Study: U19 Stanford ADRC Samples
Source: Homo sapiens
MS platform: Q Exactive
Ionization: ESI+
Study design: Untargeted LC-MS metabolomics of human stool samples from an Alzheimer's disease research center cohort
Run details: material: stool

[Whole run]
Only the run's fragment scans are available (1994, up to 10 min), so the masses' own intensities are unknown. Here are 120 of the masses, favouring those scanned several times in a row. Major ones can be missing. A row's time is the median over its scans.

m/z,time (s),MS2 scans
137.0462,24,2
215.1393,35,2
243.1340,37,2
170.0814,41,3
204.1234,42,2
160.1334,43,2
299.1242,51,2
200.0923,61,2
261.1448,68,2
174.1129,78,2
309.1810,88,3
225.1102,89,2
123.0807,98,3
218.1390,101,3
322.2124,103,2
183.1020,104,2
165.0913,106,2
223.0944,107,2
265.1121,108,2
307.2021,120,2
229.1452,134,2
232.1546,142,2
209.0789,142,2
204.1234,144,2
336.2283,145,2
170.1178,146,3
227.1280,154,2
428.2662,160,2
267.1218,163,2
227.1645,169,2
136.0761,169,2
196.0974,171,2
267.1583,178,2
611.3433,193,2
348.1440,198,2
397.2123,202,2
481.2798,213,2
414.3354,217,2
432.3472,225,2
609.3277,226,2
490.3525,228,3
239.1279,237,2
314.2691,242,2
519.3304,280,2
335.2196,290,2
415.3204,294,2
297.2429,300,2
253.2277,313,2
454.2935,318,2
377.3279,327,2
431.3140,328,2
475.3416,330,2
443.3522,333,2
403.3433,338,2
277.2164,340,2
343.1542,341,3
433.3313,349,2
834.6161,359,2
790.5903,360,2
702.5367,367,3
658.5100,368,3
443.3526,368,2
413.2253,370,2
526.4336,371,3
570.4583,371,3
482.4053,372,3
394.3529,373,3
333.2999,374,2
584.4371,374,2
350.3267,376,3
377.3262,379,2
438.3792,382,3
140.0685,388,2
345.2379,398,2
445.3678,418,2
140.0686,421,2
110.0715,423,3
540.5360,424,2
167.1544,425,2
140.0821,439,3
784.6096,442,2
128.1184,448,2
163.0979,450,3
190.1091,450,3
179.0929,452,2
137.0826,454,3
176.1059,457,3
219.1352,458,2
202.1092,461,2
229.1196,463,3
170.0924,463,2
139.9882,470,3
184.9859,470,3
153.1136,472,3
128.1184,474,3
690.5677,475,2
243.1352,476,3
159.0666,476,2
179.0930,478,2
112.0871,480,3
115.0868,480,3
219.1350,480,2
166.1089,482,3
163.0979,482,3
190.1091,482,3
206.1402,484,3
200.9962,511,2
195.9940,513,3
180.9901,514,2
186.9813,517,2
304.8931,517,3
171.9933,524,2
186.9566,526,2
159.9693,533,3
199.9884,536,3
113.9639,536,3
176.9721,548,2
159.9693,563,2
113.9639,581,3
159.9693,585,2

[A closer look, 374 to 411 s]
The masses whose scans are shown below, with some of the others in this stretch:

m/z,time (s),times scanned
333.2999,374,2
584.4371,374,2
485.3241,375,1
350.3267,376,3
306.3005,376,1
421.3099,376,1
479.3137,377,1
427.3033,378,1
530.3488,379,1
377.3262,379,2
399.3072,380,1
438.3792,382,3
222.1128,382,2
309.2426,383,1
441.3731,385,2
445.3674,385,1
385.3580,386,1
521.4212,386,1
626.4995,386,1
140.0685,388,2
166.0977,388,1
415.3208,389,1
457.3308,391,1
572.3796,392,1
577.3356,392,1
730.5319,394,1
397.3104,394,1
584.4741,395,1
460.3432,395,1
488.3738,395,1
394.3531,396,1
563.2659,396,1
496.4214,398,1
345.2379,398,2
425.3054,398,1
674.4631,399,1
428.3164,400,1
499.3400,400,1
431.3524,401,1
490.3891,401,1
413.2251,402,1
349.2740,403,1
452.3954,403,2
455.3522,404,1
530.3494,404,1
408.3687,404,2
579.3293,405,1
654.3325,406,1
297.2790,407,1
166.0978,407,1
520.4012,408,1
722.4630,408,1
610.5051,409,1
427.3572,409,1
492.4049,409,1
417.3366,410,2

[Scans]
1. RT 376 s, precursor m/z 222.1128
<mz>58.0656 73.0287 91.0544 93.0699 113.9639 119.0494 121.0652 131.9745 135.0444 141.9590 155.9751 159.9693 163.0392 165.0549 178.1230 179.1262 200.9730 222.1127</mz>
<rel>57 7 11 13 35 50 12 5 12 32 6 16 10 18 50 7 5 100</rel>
The ion is C12H16NO3+. Estimated probability 1.00.
Peak assignments: 58.0656 C3H8N+ loss of C9H8O3; 73.0287 C3H5O2+ loss of C9H11NO; 91.0544 C7H7+ loss of C5H9NO3; 93.0699 C7H9+ loss of C5H7NO3; 119.0494 C8H7O+ loss of C4H9NO2; 121.0652 C8H9O+ loss of C4H7NO2; 135.0444 C8H7O2+ loss of C4H9NO; 163.0392 C9H7O3+ loss of C3H9N; 165.0549 C9H9O3+ loss of C3H7N; 178.1230 C11H16NO+ loss of CO2; 222.1127 C12H16NO3+ precursor

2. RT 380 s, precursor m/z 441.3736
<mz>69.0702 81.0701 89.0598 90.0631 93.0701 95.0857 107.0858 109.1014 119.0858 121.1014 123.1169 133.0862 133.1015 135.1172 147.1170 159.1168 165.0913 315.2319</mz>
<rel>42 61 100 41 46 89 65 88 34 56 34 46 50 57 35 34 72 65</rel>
The ion is C30H49O2+. Estimated probability 1.00.
Peak assignments: 69.0702 C5H9+; 81.0701 C6H9+; 93.0701 C7H9+; 95.0857 C7H11+; 107.0858 C8H11+; 109.1014 C8H13+; 119.0858 C9H11+; 121.1014 C9H13+; 123.1169 C9H15+; 133.1015 C10H13+; 135.1172 C10H15+; 147.1170 C11H15+; 159.1168 C12H15+; 165.0913 C10H13O2+; 315.2319 C21H31O2+ loss of C9H18

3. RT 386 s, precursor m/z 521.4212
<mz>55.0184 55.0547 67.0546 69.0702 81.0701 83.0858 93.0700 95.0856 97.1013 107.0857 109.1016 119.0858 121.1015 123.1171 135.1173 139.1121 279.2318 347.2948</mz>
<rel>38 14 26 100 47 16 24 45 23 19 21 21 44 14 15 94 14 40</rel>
Ion C32H57O5+, likely [M+H]+ of C32H56O5; structure open. Estimated probability 0.70.
Peak assignments: 55.0184 C3H3O+; 55.0547 C4H7+; 67.0546 C5H7+; 69.0702 C5H9+; 81.0701 C6H9+; 83.0858 C6H11+; 93.0700 C7H9+; 95.0856 C7H11+; 97.1013 C7H13+; 107.0857 C8H11+; 109.1016 C8H13+; 119.0858 C9H11+; 121.1015 C9H13+; 123.1171 C9H15+; 135.1173 C10H15+; 139.1121 C9H15O+; 279.2318 C18H31O2+; 347.2948 C23H39O2+ loss of C9H18O3

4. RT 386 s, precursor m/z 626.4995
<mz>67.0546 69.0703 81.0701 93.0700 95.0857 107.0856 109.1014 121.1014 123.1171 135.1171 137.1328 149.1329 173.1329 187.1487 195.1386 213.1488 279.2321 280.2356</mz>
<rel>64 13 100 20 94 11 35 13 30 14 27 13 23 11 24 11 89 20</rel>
Ion C36H68NO7+, likely [M+NH4]+ of C36H64O7; structure open. Estimated probability 0.92.
Peak assignments: 67.0546 C5H7+; 69.0703 C5H9+; 81.0701 C6H9+; 93.0700 C7H9+; 95.0857 C7H11+; 107.0856 C8H11+; 109.1014 C8H13+; 121.1014 C9H13+; 123.1171 C9H15+; 135.1171 C10H15+; 137.1328 C10H17+; 149.1329 C11H17+; 173.1329 C13H17+; 187.1487 C14H19+; 195.1386 C12H19O2+; 213.1488 C12H21O3+; 279.2321 C18H31O2+

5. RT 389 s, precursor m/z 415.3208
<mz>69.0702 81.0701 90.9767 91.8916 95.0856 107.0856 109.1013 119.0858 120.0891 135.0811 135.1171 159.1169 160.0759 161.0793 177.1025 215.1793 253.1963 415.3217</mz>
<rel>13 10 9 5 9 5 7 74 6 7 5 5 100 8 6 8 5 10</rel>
Tentative composition C27H43O3+.

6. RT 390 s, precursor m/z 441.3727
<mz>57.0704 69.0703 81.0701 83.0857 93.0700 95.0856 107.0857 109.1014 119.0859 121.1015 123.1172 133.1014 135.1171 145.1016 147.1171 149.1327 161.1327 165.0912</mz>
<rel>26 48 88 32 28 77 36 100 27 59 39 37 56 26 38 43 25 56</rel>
The ion is C30H49O2+. Estimated probability 1.00. Likely class: Prenol lipids.
Peak assignments: 57.0704 C4H9+; 69.0703 C5H9+; 81.0701 C6H9+; 83.0857 C6H11+; 93.0700 C7H9+; 95.0856 C7H11+; 107.0857 C8H11+; 109.1014 C8H13+; 119.0859 C9H11+; 121.1015 C9H13+; 123.1172 C9H15+; 133.1014 C10H13+; 135.1171 C10H15+; 145.1016 C11H13+; 147.1171 C11H15+; 149.1327 C11H17+; 161.1327 C12H17+; 165.0912 C10H13O2+

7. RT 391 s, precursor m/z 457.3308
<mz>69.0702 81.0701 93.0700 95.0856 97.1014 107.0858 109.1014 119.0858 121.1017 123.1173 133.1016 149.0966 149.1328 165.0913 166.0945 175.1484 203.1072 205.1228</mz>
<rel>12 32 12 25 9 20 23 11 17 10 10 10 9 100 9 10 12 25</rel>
The ion is C29H45O4+. Estimated probability 1.00.
Peak assignments: 69.0702 C5H9+; 81.0701 C6H9+; 93.0700 C7H9+; 95.0856 C7H11+; 97.1014 C7H13+; 107.0858 C8H11+; 109.1014 C8H13+; 119.0858 C9H11+; 121.1017 C9H13+; 123.1173 C9H15+; 133.1016 C10H13+; 149.0966 C10H13O+; 149.1328 C11H17+; 165.0913 C10H13O2+; 175.1484 C13H19+; 203.1072 C13H15O2+; 205.1228 C13H17O2+

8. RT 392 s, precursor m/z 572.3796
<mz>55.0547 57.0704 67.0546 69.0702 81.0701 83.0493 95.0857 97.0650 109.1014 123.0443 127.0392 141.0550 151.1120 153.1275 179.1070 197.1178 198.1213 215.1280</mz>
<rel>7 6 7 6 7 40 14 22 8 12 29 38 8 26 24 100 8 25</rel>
Ion C30H54NO9+, likely [M+NH4]+ of C30H50O9; structure open. Estimated probability 0.83.
Peak assignments: 55.0547 C4H7+; 57.0704 C4H9+; 67.0546 C5H7+; 69.0702 C5H9+; 81.0701 C6H9+; 83.0493 C5H7O+; 95.0857 C7H11+; 97.0650 C6H9O+; 109.1014 C8H13+; 123.0443 C7H7O2+; 127.0392 C6H7O3+; 141.0550 C7H9O3+; 151.1120 C10H15O+; 153.1275 C10H17O+; 179.1070 C11H15O2+; 197.1178 C11H17O3+; 215.1280 C11H19O4+

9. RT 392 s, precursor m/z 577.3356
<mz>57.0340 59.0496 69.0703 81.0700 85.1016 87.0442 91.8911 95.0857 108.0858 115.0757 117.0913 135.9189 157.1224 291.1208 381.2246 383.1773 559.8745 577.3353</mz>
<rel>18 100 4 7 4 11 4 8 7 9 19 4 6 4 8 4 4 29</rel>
Comes out with scan 8, and together they fit one molecule, C30H50O9, as [M+NH4]+ there and [M+Na]+ here. The ion is then C30H50NaO9+.
Peak assignments: 57.0340 C3H5O+; 59.0496 C3H7O+; 69.0703 C5H9+; 81.0700 C6H9+; 85.1016 C6H13+; 87.0442 C4H7O2+; 95.0857 C7H11+; 115.0757 C6H11O2+; 117.0913 C6H13O2+; 157.1224 C9H17O2+; 291.1208 C14H20NaO5+; 381.2246 C19H34NaO6+ loss of C11H16O3; 577.3353 C30H50NaO9+ precursor

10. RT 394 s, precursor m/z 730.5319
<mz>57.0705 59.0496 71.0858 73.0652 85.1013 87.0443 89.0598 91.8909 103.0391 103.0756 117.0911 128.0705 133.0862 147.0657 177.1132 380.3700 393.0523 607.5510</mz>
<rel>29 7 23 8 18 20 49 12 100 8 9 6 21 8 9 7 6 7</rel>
Ion C36H76NO13+, likely [M+NH4]+ of C36H72O13; structure open. Estimated probability 0.98. Likely class: Carboxylic acids and derivatives.
Peak assignments: 57.0705 C4H9+; 59.0496 C3H7O+; 71.0858 C5H11+; 73.0652 C4H9O+; 85.1013 C6H13+; 87.0443 C4H7O2+; 89.0598 C4H9O2+; 103.0391 C4H7O3+; 103.0756 C5H11O2+; 117.0911 C6H13O2+; 133.0862 C6H13O3+; 147.0657 C6H11O4+; 177.1132 C8H17O4+

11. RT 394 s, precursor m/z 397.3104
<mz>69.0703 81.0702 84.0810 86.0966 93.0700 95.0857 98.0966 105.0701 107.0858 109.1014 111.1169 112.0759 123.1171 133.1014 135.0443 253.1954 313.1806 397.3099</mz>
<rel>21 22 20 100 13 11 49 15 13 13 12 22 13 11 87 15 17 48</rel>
Fragments with one fitting formula: 133.1014 C10H13+, 123.1171 C9H15+, 112.0759 C6H10NO+, 111.1169 C8H15+, 109.1014 C8H13+, 107.0858 C8H11+, 105.0701 C8H9+, 98.0966 C6H12N+, 95.0857 C7H11+, 93.0700 C7H9+, 86.0966 C5H12N+, 84.0810 C5H10N+, 81.0702 C6H9+, 69.0703 C5H9+. No formula scored well. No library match.

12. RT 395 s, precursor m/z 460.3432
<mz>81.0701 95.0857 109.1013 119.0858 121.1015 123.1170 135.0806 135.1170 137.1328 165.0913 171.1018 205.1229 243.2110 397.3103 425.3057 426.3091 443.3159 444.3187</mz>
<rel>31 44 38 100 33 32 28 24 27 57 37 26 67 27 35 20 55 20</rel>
Ion C28H46NO4+, likely [M+NH4]+ of C28H42O4; structure open. Estimated probability 0.91.
Peak assignments: 81.0701 C6H9+; 95.0857 C7H11+; 109.1013 C8H13+; 119.0858 C9H11+; 121.1015 C9H13+; 123.1170 C9H15+; 135.0806 C9H11O+; 135.1170 C10H15+; 137.1328 C10H17+; 165.0913 C10H13O2+; 171.1018 C9H15O3+; 205.1229 C13H17O2+; 243.2110 C18H27+; 397.3103 C27H41O2+ loss of CH5NO2; 425.3057 C28H41O3+ loss of H2O + NH3; 443.3159 C28H43O4+ loss of NH3

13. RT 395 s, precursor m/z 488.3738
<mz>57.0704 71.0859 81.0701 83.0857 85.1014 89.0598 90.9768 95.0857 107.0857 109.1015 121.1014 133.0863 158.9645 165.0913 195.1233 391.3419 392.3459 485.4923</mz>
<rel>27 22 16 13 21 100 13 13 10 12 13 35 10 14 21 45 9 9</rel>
Ion C30H50NO4+, likely [M+NH4]+ of C30H46O4; structure open. Estimated probability 0.84.
Peak assignments: 57.0704 C4H9+; 71.0859 C5H11+; 81.0701 C6H9+; 83.0857 C6H11+; 85.1014 C6H13+; 95.0857 C7H11+; 107.0857 C8H11+; 109.1015 C8H13+; 121.1014 C9H13+; 165.0913 C10H13O2+

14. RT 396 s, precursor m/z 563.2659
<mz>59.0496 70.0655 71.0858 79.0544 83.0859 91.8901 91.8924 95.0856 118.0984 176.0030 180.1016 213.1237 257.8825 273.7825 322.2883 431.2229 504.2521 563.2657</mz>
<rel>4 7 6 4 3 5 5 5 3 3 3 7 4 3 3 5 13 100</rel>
Losses from the precursor: C5H8O4 to 431.2229. Fragments with one fitting formula: 95.0856 C7H11+, 83.0859 C6H11+, 79.0544 C6H7+, 71.0858 C5H11+, 70.0655 C4H8N+, 59.0496 C3H7O+. No formula scored well. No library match.

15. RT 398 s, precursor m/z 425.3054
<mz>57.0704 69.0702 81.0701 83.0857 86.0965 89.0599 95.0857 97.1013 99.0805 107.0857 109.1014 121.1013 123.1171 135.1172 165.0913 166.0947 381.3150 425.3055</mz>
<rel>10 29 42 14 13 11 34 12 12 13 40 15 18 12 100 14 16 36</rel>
Elutes with scan 12, and together they fit one molecule, C28H42O4, as [M+NH4]+ there and [M+H-H2O]+ here. So this ion is probably C28H41O3+.
Peak assignments: 57.0704 C4H9+; 69.0702 C5H9+; 81.0701 C6H9+; 83.0857 C6H11+; 95.0857 C7H11+; 97.1013 C7H13+; 99.0805 C6H11O+; 107.0857 C8H11+; 109.1014 C8H13+; 121.1013 C9H13+; 123.1171 C9H15+; 135.1172 C10H15+; 165.0913 C10H13O2+; 381.3150 C27H41O+ loss of CO2; 425.3055 C28H41O3+ precursor

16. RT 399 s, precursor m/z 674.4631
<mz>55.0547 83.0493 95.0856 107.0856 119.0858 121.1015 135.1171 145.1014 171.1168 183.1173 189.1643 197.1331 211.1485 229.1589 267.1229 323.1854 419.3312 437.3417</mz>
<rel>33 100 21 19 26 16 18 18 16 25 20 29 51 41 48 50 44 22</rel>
Ion C39H64NO8+, likely [M+NH4]+ of C39H60O8; structure open. Estimated probability 0.93.
Peak assignments: 55.0547 C4H7+; 83.0493 C5H7O+; 95.0856 C7H11+; 107.0856 C8H11+; 119.0858 C9H11+; 121.1015 C9H13+; 135.1171 C10H15+; 145.1014 C11H13+; 171.1168 C13H15+; 183.1173 C14H15+; 189.1643 C14H21+; 197.1331 C15H17+; 211.1485 C16H19+; 229.1589 C16H21O+; 267.1229 C14H19O5+; 323.1854 C18H27O5+; 419.3312 C30H43O+; 437.3417 C30H45O2+
Candidates for C39H60O8 [M+NH4]+, with the chance of each: CC=CC(=O)OCC12C(O)CC3(C)C(=CCC4C5(C)CCC(O)C(C)(COC(=O)C(C)=CC)C5CCC43C)C1CC(C)(C)C(O)C2O: 0.06; CC=C(C)C(=O)OC1C(O)C(C)(C)CC2C3=CCC4C5(C)CCC(O)C(C)(C)C5CCC4(C)C3(C)CC(OC(C)=O)C21COC(C)=O: 0.05; CC=C(C)C(=O)OC1C(OC(C)=O)C2(CO)C(OC(C)=O)CC3(C)C(=CCC4C5(C)CCC(O)C(C)(C)C5CCC43C)C2CC1(C)C (in silico): 0.05; CC=C(C)C(=O)OC1C(OC(=O)C(C)=CC)C2(CO)C(CC1(C)C)C1=CCC3C4(C)CCC(O)C(C)C4CCC3(C)C1(C)C(O)C2O: 0.03; not listed: 0.81

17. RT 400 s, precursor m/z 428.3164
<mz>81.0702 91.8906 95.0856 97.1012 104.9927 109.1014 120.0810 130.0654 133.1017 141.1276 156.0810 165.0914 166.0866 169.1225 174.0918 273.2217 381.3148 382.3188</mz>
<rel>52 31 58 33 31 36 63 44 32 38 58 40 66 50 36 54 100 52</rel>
Formula candidates: C27H42NO3+, score 0.81. Assuming C27H42NO3+: assigned product ions: 273.2217 C19H29O+, 174.0918 C11H12NO+, 169.1225 C10H17O2+, 166.0866 C9H12NO2+, 165.0914 C10H13O2+, 156.0810 C11H10N+, 141.1276 C9H17O+, 133.1017 C10H13+, 130.0654 C9H8N+, 120.0810 C8H10N+, 109.1014 C8H13+, 97.1012 C7H13+, 95.0856 C7H11+, 81.0702 C6H9+. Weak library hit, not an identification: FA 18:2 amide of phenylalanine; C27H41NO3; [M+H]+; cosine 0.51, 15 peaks.

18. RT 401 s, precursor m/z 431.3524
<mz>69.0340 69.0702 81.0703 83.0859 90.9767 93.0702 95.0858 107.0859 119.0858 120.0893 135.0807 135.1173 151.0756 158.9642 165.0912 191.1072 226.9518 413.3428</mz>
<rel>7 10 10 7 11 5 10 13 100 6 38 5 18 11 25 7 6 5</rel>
The ion is C28H47O3+. Estimated probability 0.98.
Peak assignments: 69.0340 C4H5O+; 69.0702 C5H9+; 81.0703 C6H9+; 83.0859 C6H11+; 93.0702 C7H9+; 95.0858 C7H11+; 107.0859 C8H11+; 119.0858 C9H11+; 135.0807 C9H11O+; 135.1173 C10H15+; 151.0756 C9H11O2+; 165.0912 C10H13O2+; 191.1072 C12H15O2+; 413.3428 C28H45O2+ loss of H2O

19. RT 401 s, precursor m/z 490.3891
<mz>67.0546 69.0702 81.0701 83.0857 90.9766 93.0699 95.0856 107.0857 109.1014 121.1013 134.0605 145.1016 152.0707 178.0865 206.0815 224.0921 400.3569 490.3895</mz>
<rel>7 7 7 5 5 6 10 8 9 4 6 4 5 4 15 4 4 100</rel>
The ion is C30H52NO4+. Estimated probability 1.00.
Peak assignments: 67.0546 C5H7+; 69.0702 C5H9+; 81.0701 C6H9+; 83.0857 C6H11+; 93.0699 C7H9+; 95.0856 C7H11+; 107.0857 C8H11+; 109.1014 C8H13+; 121.1013 C9H13+; 134.0605 C8H8NO+; 145.1016 C11H13+; 152.0707 C8H10NO2+; 178.0865 C10H12NO2+; 206.0815 C11H12NO3+; 224.0921 C11H14NO4+; 400.3569 C27H46NO+ loss of C3H6O3; 490.3895 C30H52NO4+ precursor
Candidates for C30H48O4 [M+NH4]+, with the chance of each: Hederagenin, CC1(C)CCC2(C(=O)O)CCC3(C)C(=CCC4C5(C)CCC(O)C(C)(CO)C5CCC43C)C2C1: 0.14; not listed: 0.86

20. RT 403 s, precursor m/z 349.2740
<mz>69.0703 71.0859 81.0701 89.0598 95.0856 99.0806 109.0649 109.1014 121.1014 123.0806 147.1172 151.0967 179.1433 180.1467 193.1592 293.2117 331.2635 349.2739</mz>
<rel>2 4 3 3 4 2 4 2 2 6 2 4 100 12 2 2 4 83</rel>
The ion is C22H37O3+. Estimated probability 1.00.
Peak assignments: 71.0859 C5H11+; 123.0806 C8H11O+; 179.1433 C12H19O+ loss of C10H18O2; 331.2635 C22H35O2+ loss of H2O; 349.2739 C22H37O3+ precursor

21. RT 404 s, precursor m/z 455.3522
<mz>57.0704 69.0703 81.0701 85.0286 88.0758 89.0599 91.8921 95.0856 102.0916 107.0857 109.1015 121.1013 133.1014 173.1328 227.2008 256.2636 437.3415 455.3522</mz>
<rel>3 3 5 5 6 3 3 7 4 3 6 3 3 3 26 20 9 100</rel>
The ion is C30H47O3+. Estimated probability 0.99.
Peak assignments: 57.0704 C4H9+; 69.0703 C5H9+; 81.0701 C6H9+; 85.0286 C4H5O2+; 95.0856 C7H11+; 107.0857 C8H11+; 109.1015 C8H13+; 121.1013 C9H13+; 133.1014 C10H13+; 173.1328 C13H17+; 227.2008 C14H27O2+; 437.3415 C30H45O2+ loss of H2O; 455.3522 C30H47O3+ precursor

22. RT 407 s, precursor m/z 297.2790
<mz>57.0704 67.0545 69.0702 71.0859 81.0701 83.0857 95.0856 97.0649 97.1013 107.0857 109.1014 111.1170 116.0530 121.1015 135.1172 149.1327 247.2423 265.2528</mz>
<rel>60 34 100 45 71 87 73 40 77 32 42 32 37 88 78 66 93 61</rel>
Tentatively the lipid FA 18:1 methyl ester (C19H36O2, [M+H]+). Estimated probability 0.64.
Peak assignments: 57.0704 C4H9+; 67.0545 C5H7+; 69.0702 C5H9+; 71.0859 C5H11+; 81.0701 C6H9+; 83.0857 C6H11+; 95.0856 C7H11+; 97.0649 C6H9O+; 97.1013 C7H13+; 107.0857 C8H11+; 109.1014 C8H13+ loss of C11H24O2; 111.1170 C8H15+ loss of C11H22O2; 121.1015 C9H13+; 135.1172 C10H15+; 149.1327 C11H17+; 247.2423 C18H31+; 265.2528 C18H33O+ loss of CH4O

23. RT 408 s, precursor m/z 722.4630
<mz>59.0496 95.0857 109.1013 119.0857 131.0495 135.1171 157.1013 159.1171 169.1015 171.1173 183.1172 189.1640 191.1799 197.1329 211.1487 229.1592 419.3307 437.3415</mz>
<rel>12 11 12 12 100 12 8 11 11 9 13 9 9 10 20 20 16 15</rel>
Ion C43H64NO8+, likely [M+NH4]+ of C43H60O8; structure open. Estimated probability 0.97.
Peak assignments: 59.0496 C3H7O+; 95.0857 C7H11+; 109.1013 C8H13+; 119.0857 C9H11+; 131.0495 C9H7O+; 135.1171 C10H15+; 157.1013 C12H13+; 159.1171 C12H15+; 169.1015 C13H13+; 171.1173 C13H15+; 183.1172 C14H15+; 189.1640 C14H21+; 191.1799 C14H23+; 197.1329 C15H17+; 211.1487 C16H19+; 229.1592 C16H21O+; 419.3307 C30H43O+; 437.3415 C30H45O2+

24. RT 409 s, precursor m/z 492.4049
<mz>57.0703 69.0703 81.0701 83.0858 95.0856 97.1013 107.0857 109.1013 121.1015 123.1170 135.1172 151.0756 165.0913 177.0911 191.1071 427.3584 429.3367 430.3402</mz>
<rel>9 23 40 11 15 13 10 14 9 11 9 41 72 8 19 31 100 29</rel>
Tentative composition C30H54NO4+. Estimated probability 0.88.
Peak assignments: 57.0703 C4H9+; 69.0703 C5H9+; 81.0701 C6H9+; 83.0858 C6H11+; 95.0856 C7H11+; 97.1013 C7H13+; 107.0857 C8H11+; 109.1013 C8H13+; 121.1015 C9H13+; 123.1170 C9H15+; 135.1172 C10H15+; 151.0756 C9H11O2+; 165.0913 C10H13O2+; 177.0911 C11H13O2+; 191.1071 C12H15O2+; 427.3584 C29H47O2+; 429.3367 C28H45O3+

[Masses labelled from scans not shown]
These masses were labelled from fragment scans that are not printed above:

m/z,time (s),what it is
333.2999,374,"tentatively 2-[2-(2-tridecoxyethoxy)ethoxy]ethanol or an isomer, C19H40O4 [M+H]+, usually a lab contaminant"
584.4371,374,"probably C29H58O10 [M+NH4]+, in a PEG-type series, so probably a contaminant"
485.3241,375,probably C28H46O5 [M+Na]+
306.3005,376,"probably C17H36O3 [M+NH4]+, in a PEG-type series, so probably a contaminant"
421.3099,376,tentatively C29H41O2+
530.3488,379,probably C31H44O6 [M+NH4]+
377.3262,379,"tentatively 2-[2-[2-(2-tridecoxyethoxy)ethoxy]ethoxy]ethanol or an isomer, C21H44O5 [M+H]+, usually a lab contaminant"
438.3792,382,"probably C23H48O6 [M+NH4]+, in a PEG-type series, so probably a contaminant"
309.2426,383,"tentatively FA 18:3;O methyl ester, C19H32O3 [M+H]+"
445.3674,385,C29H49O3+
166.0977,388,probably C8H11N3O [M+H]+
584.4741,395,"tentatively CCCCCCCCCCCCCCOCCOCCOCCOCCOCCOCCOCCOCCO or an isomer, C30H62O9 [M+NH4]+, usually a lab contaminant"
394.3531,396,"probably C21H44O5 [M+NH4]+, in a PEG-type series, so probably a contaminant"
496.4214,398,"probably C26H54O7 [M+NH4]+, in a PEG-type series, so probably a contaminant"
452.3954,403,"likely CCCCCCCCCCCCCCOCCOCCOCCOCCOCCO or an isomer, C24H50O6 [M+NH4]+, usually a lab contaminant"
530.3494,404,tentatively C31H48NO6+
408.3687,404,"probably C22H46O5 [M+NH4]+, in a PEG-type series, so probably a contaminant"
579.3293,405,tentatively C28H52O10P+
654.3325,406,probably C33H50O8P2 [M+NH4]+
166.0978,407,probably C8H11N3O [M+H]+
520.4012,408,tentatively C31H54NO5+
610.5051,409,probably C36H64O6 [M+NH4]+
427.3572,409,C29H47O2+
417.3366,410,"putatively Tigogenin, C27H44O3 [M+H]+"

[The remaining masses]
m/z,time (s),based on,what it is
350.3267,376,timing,"probably [M+NH4]+ of the molecule that gives 333.2999 (tentatively 2-[2-(2-tridecoxyethoxy)ethoxy]ethanol or an isomer), usually a lab contaminant"
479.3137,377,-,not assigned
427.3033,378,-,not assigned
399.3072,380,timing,"probably [M+Na]+ of the molecule that gives 377.3262 (C21H44O5), usually a lab contaminant"
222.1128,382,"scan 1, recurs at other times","C12H16NO3+ (perhaps background, or a peak's tail)"
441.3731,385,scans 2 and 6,C30H49O2+
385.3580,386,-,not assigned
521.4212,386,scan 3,probably C32H56O5 [M+H]+
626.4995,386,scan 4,probably C36H64O7 [M+NH4]+
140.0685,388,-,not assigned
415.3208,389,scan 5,tentatively C27H43O3+
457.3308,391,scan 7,C29H45O4+
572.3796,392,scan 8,probably C30H50O9 [M+NH4]+
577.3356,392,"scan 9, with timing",probably [M+Na]+ of the molecule that gives 572.3796 (C30H50O9)
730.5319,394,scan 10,probably C36H72O13 [M+NH4]+
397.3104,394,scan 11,not assigned
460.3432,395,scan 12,probably C28H42O4 [M+NH4]+
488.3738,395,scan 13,probably C30H46O4 [M+NH4]+
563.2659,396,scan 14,not assigned
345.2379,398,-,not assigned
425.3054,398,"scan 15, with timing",probably [M+H-H2O]+ of the molecule that gives 460.3432 (C28H42O4)
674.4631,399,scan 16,probably C39H60O8 [M+NH4]+
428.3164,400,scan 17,not assigned
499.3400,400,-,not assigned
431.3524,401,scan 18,C28H47O3+
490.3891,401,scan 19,C30H52NO4+
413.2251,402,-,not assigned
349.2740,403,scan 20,C22H37O3+
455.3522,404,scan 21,C30H47O3+
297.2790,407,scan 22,"tentatively FA 18:1 methyl ester, C19H36O2 [M+H]+"
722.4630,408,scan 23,probably C43H60O8 [M+NH4]+
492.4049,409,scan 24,tentatively C30H54NO4+

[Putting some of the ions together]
- At 374 s, 2 masses probably come from one molecule, tentatively 2-[2-(2-tridecoxyethoxy)ethoxy]ethanol or an isomer (C19H40O4), usually a lab contaminant: 333.2999 [M+H]+ and 350.3267 [M+NH4]+.
- At 379 s, 2 masses probably come from one molecule, tentatively 2-[2-[2-(2-tridecoxyethoxy)ethoxy]ethoxy]ethanol or an isomer (C21H44O5), usually a lab contaminant: 377.3262 [M+H]+ and 399.3072 [M+Na]+.
- At 392 s, 2 masses probably come from one molecule, C30H50O9: 572.3796 [M+NH4]+ and 577.3356 [M+Na]+.
- At 395 s, 2 masses probably come from one molecule, C28H42O4: 460.3432 [M+NH4]+ and 425.3054 [M+H-H2O]+.